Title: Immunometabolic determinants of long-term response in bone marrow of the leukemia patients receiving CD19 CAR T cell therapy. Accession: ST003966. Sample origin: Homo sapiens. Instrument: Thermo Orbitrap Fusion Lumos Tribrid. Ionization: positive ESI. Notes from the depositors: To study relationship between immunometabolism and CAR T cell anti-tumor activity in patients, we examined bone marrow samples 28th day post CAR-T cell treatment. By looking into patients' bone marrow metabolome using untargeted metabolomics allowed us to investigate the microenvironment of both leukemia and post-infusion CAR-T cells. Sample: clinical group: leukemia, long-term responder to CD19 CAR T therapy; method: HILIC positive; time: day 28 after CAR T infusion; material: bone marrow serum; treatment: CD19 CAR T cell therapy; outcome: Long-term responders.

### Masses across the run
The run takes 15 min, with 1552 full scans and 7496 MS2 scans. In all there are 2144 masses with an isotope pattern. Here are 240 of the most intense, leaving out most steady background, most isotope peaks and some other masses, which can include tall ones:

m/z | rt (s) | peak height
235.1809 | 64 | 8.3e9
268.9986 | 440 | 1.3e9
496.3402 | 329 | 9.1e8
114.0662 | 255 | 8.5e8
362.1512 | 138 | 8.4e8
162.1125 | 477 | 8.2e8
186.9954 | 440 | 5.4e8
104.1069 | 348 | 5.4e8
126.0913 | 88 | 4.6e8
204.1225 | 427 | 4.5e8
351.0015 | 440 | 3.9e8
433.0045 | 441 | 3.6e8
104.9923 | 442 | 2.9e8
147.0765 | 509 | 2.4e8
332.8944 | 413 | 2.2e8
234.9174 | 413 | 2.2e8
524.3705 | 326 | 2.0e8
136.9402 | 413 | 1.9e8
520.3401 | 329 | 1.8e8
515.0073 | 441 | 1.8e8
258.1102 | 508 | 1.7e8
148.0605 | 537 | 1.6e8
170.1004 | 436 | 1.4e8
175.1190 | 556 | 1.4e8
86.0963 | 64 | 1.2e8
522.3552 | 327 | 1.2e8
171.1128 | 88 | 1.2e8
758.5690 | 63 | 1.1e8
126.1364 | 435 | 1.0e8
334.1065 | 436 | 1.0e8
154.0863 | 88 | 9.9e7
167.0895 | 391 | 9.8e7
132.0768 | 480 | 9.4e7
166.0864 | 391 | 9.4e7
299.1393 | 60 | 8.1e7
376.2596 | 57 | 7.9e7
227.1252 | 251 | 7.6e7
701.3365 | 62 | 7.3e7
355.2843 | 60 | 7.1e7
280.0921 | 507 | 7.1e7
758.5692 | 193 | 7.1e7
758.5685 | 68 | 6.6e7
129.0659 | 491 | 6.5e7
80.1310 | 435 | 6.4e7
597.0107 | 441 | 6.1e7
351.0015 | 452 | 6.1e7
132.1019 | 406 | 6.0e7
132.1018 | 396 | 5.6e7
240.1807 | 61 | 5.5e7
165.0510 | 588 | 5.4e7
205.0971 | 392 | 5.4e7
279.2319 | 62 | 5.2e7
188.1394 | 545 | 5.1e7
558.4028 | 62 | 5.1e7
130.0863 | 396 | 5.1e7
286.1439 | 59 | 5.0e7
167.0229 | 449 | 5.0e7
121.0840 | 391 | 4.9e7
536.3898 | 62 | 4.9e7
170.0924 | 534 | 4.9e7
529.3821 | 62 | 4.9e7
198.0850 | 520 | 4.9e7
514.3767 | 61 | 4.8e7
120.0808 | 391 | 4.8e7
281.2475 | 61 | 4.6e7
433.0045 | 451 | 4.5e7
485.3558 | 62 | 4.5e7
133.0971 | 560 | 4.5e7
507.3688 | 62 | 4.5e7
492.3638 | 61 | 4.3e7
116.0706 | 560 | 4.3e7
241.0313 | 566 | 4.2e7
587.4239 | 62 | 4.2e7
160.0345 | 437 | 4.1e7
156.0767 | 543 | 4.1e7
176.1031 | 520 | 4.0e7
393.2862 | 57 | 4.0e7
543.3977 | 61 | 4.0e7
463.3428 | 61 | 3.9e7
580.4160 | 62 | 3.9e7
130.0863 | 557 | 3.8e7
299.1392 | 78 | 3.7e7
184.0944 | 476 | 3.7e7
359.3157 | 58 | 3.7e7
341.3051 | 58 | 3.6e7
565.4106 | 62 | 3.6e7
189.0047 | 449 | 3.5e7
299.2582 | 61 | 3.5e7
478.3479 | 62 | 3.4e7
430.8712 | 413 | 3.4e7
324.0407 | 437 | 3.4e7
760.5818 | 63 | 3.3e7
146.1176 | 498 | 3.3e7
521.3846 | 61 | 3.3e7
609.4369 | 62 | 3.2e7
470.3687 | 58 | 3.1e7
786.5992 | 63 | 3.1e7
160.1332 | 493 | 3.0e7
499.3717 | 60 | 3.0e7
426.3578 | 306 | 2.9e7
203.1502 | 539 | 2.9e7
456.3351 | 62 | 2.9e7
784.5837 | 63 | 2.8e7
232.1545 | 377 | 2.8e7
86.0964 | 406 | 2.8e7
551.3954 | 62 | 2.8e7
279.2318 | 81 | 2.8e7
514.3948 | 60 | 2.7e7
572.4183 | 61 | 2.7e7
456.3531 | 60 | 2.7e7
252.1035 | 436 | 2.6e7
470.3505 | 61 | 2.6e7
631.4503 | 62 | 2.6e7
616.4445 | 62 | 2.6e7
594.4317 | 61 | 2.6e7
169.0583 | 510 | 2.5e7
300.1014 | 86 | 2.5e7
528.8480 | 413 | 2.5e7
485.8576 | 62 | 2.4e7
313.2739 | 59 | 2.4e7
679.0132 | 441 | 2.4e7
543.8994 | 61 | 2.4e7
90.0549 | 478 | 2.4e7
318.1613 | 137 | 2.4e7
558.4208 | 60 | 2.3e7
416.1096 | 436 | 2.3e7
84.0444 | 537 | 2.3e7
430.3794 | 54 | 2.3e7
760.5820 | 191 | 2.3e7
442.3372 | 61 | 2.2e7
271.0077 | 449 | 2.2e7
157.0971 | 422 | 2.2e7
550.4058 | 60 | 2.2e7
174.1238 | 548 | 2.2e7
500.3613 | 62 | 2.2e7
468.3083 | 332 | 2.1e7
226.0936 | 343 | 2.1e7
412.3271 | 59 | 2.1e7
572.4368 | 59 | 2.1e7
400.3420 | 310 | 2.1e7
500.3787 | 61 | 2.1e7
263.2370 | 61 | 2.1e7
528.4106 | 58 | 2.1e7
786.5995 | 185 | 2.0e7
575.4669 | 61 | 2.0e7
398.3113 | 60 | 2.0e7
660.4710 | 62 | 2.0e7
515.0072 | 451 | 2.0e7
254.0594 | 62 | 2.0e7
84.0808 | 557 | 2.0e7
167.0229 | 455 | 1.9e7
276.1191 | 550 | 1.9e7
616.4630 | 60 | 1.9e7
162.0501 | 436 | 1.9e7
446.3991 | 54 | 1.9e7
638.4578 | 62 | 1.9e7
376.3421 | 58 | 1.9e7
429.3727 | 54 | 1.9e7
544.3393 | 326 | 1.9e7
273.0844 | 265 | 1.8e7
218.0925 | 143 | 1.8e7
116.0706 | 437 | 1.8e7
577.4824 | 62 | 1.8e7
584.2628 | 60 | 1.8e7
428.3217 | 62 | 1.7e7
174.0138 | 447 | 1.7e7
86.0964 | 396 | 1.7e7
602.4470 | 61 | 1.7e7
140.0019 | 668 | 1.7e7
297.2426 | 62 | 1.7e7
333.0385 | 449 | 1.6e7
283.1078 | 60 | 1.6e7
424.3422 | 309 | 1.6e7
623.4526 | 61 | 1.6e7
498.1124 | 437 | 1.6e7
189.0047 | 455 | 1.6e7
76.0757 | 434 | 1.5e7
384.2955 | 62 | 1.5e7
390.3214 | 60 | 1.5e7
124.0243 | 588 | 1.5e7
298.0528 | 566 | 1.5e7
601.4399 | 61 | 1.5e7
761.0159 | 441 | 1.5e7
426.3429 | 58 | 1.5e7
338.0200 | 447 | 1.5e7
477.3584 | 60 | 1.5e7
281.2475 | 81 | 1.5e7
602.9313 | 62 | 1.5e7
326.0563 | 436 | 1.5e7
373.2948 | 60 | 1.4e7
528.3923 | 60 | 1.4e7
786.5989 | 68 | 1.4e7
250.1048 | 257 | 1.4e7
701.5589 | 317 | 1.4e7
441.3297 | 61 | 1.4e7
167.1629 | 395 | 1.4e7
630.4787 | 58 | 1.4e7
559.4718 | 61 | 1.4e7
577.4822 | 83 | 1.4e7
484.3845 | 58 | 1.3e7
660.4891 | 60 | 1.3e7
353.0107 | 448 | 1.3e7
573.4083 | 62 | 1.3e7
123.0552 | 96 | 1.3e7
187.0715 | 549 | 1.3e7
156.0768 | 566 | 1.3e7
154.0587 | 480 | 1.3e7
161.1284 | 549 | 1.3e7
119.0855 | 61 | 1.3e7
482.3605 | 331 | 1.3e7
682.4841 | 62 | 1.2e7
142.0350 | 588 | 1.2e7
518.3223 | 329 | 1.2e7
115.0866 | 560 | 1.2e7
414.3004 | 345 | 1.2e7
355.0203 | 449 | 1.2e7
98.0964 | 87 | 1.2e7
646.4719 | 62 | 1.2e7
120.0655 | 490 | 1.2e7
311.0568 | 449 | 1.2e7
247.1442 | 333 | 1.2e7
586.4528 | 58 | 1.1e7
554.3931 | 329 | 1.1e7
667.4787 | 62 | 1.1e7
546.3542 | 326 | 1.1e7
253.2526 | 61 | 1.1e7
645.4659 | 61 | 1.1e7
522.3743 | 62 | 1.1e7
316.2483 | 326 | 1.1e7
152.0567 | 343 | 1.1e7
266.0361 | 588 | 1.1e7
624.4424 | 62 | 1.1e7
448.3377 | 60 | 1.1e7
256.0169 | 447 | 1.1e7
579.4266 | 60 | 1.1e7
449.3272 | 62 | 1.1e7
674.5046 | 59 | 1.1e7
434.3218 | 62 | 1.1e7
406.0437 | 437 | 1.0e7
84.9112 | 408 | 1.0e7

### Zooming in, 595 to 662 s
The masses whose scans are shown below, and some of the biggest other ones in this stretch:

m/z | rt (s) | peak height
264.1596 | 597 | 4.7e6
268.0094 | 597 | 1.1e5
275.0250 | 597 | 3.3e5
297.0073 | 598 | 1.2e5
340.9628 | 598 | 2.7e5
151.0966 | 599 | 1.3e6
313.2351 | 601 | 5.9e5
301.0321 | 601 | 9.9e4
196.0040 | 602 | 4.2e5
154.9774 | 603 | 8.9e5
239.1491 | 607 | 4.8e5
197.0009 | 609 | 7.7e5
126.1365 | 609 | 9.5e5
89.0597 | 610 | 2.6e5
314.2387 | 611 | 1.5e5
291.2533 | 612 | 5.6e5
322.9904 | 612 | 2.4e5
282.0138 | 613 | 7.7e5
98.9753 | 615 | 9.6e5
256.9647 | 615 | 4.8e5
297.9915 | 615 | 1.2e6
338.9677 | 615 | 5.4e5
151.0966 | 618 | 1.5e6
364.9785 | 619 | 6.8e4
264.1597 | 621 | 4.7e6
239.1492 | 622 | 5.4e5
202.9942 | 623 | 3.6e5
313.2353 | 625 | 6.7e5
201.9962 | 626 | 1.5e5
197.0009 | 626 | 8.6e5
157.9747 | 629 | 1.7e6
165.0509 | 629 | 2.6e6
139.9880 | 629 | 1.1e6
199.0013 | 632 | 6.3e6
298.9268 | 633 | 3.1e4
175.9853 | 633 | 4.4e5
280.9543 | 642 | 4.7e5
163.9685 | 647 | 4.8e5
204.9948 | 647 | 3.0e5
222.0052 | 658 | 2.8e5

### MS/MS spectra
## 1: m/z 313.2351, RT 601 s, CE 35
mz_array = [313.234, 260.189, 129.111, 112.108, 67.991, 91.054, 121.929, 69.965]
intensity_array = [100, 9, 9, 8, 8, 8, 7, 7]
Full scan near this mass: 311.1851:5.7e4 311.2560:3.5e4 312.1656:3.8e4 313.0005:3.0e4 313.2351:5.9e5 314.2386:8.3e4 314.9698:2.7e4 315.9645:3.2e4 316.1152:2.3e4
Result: Ion formula C16H34NaO4+; adduct and structure open. This ion alone may not settle the call.

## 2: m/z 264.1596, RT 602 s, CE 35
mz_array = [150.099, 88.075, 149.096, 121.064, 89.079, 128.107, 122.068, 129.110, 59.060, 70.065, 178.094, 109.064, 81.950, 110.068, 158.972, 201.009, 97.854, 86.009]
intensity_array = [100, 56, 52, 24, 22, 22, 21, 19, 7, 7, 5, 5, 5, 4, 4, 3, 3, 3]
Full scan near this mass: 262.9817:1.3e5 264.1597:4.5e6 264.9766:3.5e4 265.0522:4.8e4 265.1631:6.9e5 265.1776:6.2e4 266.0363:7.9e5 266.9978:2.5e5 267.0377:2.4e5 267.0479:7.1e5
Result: Ion C15H22NO3+, likely [M+H]+ of C15H21NO3; structure open. Much of the strong signal is not assigned to this ion.

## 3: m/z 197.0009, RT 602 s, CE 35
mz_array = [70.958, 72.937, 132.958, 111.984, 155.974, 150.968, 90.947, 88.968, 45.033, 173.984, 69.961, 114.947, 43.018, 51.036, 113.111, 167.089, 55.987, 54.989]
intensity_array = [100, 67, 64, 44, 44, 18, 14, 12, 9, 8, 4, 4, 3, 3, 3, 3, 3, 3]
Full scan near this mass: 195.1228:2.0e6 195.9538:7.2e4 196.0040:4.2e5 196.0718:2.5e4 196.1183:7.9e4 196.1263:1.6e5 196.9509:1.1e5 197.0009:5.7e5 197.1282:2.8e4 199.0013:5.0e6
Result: Likely inorganic or metal-containing ion. (p = 0.80)

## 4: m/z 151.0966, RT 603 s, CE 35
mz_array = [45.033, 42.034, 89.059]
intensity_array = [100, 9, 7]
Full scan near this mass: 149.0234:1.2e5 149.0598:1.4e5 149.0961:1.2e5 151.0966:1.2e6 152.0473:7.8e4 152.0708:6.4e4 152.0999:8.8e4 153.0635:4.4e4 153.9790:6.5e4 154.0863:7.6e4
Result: [M+H]+ of C6H14O4, probably Triethylene glycol, OCCOCCOCCO. (p = 0.77). Class: Organooxygen compounds.
Candidates for C6H14O4 [M+H]+, with the chance of each:
- Triethylene glycol, OCCOCCOCCO (77%)
- not listed (23%)
Peak formulas, by exact mass:
- 45.033 = C2H5O+
- 89.059 = C4H9O2+ loss of C2H6O2

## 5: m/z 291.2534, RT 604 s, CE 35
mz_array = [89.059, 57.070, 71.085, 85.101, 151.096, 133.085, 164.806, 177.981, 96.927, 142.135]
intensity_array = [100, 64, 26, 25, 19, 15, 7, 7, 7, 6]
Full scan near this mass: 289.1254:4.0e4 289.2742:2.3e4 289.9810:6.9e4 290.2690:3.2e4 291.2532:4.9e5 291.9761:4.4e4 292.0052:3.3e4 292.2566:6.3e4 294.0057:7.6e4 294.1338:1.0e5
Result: Likely 2-[2-(2-decoxyethoxy)ethoxy]ethanol, CCCCCCCCCCOCCOCCOCCO or a close isomer (C16H34O4, [M+H]+). (p = 0.72).
Peak formulas, by exact mass:
- 57.070 = C4H9+
- 71.085 = C5H11+
- 85.101 = C6H13+
- 151.096 = C6H15O4+

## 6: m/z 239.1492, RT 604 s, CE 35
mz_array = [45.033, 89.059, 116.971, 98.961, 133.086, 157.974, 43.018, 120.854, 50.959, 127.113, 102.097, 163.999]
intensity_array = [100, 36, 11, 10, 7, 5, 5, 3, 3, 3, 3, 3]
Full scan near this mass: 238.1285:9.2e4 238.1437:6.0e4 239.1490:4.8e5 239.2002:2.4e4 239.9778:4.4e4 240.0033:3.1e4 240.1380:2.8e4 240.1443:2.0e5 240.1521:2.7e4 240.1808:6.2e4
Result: Likely pentaethylene glycol, OCCOCCOCCOCCOCCO or a close isomer (C10H22O6, [M+H]+). (p = 0.78). Class: Organooxygen compounds.
Candidates for C10H22O6 [M+H]+, with the chance of each:
- pentaethylene glycol, OCCOCCOCCOCCOCCO (48%)
- not listed (52%)
Peak formulas, by exact mass:
- 43.018 = C2H3O+
- 45.033 = C2H5O+
- 89.059 = C4H9O2+
- 133.086 = C6H13O3+

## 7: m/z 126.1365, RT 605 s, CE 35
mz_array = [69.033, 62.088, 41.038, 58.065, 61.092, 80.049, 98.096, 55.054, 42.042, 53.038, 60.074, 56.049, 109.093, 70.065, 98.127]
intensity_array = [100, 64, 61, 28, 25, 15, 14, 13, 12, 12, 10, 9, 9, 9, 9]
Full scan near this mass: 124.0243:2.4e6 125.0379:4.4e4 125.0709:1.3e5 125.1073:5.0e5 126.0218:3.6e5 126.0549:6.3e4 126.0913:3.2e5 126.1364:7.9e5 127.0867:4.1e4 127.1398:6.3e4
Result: Formula: undetermined. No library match. The spectrum may be mixed.

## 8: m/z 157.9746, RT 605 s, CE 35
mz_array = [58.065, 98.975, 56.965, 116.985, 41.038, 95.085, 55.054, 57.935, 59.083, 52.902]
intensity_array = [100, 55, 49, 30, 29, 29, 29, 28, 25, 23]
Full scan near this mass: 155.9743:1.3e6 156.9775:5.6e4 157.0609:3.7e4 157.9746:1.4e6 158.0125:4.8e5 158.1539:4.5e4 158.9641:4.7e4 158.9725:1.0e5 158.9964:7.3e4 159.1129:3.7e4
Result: Likely inorganic or metal-containing ion. This scan alone may not settle the call. (p = 0.78)

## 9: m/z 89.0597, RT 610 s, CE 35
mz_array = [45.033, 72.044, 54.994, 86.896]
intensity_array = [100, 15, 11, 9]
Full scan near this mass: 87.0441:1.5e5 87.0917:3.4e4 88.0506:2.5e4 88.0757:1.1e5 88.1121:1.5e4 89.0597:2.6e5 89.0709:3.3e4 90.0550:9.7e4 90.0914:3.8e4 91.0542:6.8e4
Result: Ion formula C4H9O2+; adduct and structure open. May be an in-source fragment. (p = 1.00).
Peak formulas, by exact mass:
- 45.033 = C2H5O+ loss of C2H4O

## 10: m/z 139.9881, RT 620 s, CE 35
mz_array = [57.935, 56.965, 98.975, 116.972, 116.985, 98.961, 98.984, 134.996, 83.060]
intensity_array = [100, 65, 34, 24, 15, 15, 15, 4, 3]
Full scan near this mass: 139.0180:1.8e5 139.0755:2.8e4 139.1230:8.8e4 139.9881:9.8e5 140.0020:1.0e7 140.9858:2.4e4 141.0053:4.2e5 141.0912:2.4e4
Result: Likely inorganic or metal-containing ion. (p = 0.80) The spectrum may be mixed.

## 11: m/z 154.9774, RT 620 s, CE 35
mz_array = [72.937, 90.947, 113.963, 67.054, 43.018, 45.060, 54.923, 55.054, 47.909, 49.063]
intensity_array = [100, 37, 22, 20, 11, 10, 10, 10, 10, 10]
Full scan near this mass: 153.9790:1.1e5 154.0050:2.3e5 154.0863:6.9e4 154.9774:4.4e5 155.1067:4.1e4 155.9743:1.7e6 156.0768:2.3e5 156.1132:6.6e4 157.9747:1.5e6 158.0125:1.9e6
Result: Likely inorganic or metal-containing ion. (p = 0.80)

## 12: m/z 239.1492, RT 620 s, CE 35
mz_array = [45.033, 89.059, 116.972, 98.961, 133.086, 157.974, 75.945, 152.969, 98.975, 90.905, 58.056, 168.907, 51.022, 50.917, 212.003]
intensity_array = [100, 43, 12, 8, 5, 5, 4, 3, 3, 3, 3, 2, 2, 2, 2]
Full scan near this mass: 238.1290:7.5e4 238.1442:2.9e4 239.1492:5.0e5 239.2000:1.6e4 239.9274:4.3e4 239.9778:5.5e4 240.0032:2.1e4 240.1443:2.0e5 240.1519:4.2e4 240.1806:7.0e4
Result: [M+H]+ of C10H22O6; a weak lead is pentaethylene glycol, OCCOCCOCCOCCOCCO or something close to it. The call may need more than this one scan. (p = 0.53).
Candidates for C10H22O6 [M+H]+, with the chance of each:
- pentaethylene glycol, OCCOCCOCCOCCOCCO (47%)
- not listed (53%)
Peak formulas, by exact mass:
- 45.033 = C2H5O+
- 89.059 = C4H9O2+
- 133.086 = C6H13O3+

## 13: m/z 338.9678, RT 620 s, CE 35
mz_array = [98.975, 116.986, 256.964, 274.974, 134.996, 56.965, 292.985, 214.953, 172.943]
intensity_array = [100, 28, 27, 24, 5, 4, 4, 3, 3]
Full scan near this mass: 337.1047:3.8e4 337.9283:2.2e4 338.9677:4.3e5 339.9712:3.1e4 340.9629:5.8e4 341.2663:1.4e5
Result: Likely inorganic or metal-containing ion. (p = 0.80)

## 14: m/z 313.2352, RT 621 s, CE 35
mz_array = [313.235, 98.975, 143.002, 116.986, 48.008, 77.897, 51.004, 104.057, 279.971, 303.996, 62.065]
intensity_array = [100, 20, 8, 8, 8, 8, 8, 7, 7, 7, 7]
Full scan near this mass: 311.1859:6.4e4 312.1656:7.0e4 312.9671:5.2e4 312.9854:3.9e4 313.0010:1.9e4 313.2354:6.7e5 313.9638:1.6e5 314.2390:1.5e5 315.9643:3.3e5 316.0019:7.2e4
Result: Ion formula C16H34NaO4+; adduct and structure open. This ion alone may not settle the call.

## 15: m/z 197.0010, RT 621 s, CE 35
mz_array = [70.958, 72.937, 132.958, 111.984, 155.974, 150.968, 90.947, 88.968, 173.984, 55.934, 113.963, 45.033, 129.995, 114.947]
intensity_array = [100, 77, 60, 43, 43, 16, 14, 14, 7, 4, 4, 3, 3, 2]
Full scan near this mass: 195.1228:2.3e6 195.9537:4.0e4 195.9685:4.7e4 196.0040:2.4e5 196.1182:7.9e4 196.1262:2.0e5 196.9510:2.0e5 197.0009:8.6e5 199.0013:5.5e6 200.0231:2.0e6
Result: Likely inorganic or metal-containing ion. (p = 0.80)

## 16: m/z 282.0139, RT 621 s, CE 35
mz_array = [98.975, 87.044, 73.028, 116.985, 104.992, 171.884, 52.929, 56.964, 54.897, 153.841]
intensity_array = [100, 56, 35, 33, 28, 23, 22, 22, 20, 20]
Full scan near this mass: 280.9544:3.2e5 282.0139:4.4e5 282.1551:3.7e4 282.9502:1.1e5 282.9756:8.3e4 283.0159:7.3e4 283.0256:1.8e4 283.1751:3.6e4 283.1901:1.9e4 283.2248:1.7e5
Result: Likely inorganic or metal-containing ion. This scan alone may not settle the call. (p = 0.78)

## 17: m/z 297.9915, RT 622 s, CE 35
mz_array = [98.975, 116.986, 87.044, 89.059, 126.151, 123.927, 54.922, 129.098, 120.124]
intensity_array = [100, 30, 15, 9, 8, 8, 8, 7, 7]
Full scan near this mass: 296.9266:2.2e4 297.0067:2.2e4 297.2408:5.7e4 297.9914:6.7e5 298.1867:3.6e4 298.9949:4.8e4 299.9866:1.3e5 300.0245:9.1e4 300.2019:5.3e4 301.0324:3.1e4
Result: Likely inorganic or metal-containing ion. (p = 0.80)

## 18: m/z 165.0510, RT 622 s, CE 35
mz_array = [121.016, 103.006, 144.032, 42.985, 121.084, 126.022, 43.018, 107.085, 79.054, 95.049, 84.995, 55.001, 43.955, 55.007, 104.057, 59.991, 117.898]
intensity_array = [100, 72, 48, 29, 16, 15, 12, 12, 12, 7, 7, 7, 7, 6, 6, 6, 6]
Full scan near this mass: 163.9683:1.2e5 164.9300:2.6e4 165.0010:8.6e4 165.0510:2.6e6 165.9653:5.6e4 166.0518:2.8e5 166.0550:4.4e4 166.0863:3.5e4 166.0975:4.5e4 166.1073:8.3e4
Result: Probably not a sample metabolite as such: magnesium adduct ion, MgC6H9N2O2+. This scan alone may not settle the call. (p = 0.74)

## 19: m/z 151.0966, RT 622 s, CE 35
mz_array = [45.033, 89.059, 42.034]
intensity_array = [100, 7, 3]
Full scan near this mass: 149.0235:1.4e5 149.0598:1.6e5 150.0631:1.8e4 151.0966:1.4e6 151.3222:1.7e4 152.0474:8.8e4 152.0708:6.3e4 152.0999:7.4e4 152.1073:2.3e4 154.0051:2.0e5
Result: [M+H]+ of C6H14O4, probably Triethylene glycol, OCCOCCOCCO. (p = 0.77). Class: Organooxygen compounds.
Candidates for C6H14O4 [M+H]+, with the chance of each:
- Triethylene glycol, OCCOCCOCCO (77%)
- not listed (23%)
Peak formulas, by exact mass:
- 45.033 = C2H5O+
- 89.059 = C4H9O2+ loss of C2H6O2

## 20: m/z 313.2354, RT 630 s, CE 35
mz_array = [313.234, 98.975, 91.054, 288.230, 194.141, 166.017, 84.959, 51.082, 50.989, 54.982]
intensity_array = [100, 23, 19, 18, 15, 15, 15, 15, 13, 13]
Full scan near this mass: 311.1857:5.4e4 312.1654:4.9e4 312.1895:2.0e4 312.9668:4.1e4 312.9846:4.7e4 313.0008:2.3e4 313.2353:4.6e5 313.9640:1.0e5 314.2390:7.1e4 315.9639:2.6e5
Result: Ion formula C16H34NaO4+; adduct and structure open. This ion alone may not settle the call.

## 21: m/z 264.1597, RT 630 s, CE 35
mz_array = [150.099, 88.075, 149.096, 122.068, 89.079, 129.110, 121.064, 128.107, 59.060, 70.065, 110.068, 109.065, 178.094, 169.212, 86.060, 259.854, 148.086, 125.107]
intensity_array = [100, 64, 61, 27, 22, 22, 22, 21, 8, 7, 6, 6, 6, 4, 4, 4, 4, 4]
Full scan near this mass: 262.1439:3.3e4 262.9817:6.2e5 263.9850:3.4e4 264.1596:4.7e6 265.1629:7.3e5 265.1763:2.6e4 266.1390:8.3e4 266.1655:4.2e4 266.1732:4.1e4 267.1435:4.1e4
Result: Ion C15H22NO3+, likely [M+H]+ of C15H21NO3; structure open. Much of the strong signal is not assigned to this ion.

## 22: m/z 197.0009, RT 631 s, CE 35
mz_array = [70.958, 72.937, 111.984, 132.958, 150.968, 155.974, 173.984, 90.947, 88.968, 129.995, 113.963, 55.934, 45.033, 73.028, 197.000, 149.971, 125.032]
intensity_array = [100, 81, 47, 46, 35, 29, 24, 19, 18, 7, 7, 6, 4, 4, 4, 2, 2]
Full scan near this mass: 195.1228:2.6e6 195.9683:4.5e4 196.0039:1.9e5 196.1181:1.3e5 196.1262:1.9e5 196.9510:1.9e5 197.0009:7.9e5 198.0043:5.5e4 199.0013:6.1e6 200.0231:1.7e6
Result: Likely inorganic or metal-containing ion. (p = 0.80)

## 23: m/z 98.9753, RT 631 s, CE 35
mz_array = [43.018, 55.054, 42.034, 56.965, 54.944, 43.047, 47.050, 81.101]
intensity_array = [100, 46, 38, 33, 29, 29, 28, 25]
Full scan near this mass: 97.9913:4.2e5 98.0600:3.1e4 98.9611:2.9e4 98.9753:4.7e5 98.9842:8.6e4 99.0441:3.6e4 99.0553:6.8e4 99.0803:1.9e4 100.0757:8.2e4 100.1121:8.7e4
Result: Neutral losses: C2H2O to 56.965. Formula: undetermined. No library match.

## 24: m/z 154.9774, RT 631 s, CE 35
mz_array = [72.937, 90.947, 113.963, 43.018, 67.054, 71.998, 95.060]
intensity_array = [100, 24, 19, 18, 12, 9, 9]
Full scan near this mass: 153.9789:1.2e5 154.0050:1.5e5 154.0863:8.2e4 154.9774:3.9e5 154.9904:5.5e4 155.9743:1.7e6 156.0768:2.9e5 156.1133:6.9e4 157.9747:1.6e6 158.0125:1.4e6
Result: Likely inorganic or metal-containing ion. (p = 0.80)

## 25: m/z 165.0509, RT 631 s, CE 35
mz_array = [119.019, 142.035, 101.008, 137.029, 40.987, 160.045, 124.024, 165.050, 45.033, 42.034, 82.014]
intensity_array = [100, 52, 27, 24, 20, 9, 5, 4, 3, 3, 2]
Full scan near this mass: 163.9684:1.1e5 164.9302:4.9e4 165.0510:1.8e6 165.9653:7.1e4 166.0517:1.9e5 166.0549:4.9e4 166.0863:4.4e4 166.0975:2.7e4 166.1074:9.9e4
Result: Probably not a sample metabolite as such: magnesium adduct ion, MgC6H9N2O2+. (p = 0.65)

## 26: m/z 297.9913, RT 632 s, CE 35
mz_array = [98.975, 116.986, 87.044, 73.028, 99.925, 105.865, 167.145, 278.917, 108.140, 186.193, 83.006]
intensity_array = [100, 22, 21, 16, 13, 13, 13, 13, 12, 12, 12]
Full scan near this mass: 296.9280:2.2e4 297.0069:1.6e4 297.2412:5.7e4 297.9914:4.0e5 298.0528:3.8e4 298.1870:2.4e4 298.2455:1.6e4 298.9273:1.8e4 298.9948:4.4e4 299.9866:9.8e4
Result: Likely inorganic or metal-containing ion. This scan alone may not settle the call. (p = 0.78)

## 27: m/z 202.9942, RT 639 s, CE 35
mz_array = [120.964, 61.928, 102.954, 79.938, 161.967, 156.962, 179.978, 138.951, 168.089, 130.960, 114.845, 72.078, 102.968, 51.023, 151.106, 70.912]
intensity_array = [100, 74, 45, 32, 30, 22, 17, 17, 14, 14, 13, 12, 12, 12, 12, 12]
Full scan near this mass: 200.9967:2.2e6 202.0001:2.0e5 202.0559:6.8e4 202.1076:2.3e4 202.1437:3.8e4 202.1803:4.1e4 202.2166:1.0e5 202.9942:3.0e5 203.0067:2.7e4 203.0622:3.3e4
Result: Likely inorganic or metal-containing ion. (p = 0.80)

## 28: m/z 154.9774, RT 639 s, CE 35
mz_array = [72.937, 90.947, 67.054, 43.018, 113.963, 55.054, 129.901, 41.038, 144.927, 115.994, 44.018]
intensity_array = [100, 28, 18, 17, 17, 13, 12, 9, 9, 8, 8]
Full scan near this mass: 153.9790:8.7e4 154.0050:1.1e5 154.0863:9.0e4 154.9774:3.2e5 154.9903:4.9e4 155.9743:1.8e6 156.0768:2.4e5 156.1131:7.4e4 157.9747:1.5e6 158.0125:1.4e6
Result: Likely inorganic or metal-containing ion. (p = 0.80)

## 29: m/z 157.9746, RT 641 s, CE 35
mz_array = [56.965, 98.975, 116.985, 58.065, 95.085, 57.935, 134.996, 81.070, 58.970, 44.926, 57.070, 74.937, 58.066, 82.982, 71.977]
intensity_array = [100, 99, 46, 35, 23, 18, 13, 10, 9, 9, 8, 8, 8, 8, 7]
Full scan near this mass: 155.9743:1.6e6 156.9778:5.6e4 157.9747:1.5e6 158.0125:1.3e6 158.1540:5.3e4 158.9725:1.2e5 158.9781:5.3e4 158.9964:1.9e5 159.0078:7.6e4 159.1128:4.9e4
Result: Likely inorganic or metal-containing ion. (p = 0.80)

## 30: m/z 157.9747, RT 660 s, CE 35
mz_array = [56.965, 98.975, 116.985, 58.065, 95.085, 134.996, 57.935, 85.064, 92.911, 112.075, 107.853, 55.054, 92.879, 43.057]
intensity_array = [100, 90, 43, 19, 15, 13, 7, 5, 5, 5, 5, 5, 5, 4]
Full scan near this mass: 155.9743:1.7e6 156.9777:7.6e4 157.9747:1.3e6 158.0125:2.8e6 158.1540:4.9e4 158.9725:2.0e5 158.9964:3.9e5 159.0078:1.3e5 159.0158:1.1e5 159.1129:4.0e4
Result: Likely inorganic or metal-containing ion. (p = 0.80) The spectrum may be mixed.

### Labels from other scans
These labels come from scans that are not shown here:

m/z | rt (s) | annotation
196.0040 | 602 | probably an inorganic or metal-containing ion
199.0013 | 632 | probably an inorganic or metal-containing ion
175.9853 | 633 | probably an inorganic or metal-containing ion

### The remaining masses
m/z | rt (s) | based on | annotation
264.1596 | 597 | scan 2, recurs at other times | probably C15H21NO3 [M+H]+ (the spectrum may be mixed) (perhaps background, or a peak's tail)
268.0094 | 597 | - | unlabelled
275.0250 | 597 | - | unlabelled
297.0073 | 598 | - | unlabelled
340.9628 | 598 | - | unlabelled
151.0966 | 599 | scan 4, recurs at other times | likely Triethylene glycol, C6H14O4 [M+H]+, usually a lab contaminant (perhaps background, or a peak's tail)
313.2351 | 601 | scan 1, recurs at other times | probably C16H34NaO4+ (perhaps background, or a peak's tail)
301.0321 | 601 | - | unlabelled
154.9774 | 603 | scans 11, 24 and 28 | probably an inorganic or metal-containing ion
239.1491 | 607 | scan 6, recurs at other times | likely pentaethylene glycol or an isomer, C10H22O6 [M+H]+, usually a lab contaminant (perhaps background, or a peak's tail)
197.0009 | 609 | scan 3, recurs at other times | probably an inorganic or metal-containing ion (perhaps background, or a peak's tail)
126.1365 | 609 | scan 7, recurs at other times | unlabelled (perhaps background, or a peak's tail)
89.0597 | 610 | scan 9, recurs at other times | C4H9O2+ (perhaps background, or a peak's tail)
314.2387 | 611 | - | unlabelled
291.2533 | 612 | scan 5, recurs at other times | likely 2-[2-(2-decoxyethoxy)ethoxy]ethanol or an isomer, C16H34O4 [M+H]+, usually a lab contaminant (perhaps background, or a peak's tail)
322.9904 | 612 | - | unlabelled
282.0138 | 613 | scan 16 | probably an inorganic or metal-containing ion
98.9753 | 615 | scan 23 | unlabelled
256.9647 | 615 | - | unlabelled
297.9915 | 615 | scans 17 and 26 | probably an inorganic or metal-containing ion
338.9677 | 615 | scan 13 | probably an inorganic or metal-containing ion
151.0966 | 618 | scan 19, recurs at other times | likely Triethylene glycol, C6H14O4 [M+H]+, usually a lab contaminant (perhaps background, or a peak's tail)
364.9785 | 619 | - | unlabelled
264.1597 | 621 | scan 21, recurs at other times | probably C15H21NO3 [M+H]+ (the spectrum may be mixed) (perhaps background, or a peak's tail)
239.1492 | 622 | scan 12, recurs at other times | tentatively pentaethylene glycol or an isomer, C10H22O6 [M+H]+, usually a lab contaminant (perhaps background, or a peak's tail)
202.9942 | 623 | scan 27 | probably an inorganic or metal-containing ion
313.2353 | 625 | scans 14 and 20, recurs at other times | probably C16H34NaO4+ (perhaps background, or a peak's tail)
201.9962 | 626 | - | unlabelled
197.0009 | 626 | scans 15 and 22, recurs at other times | probably an inorganic or metal-containing ion (perhaps background, or a peak's tail)
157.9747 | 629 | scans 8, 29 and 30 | probably an inorganic or metal-containing ion
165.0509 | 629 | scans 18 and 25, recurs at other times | probably a magnesium adduct ion (perhaps background, or a peak's tail)
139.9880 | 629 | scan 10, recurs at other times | probably an inorganic or metal-containing ion (perhaps background, or a peak's tail)
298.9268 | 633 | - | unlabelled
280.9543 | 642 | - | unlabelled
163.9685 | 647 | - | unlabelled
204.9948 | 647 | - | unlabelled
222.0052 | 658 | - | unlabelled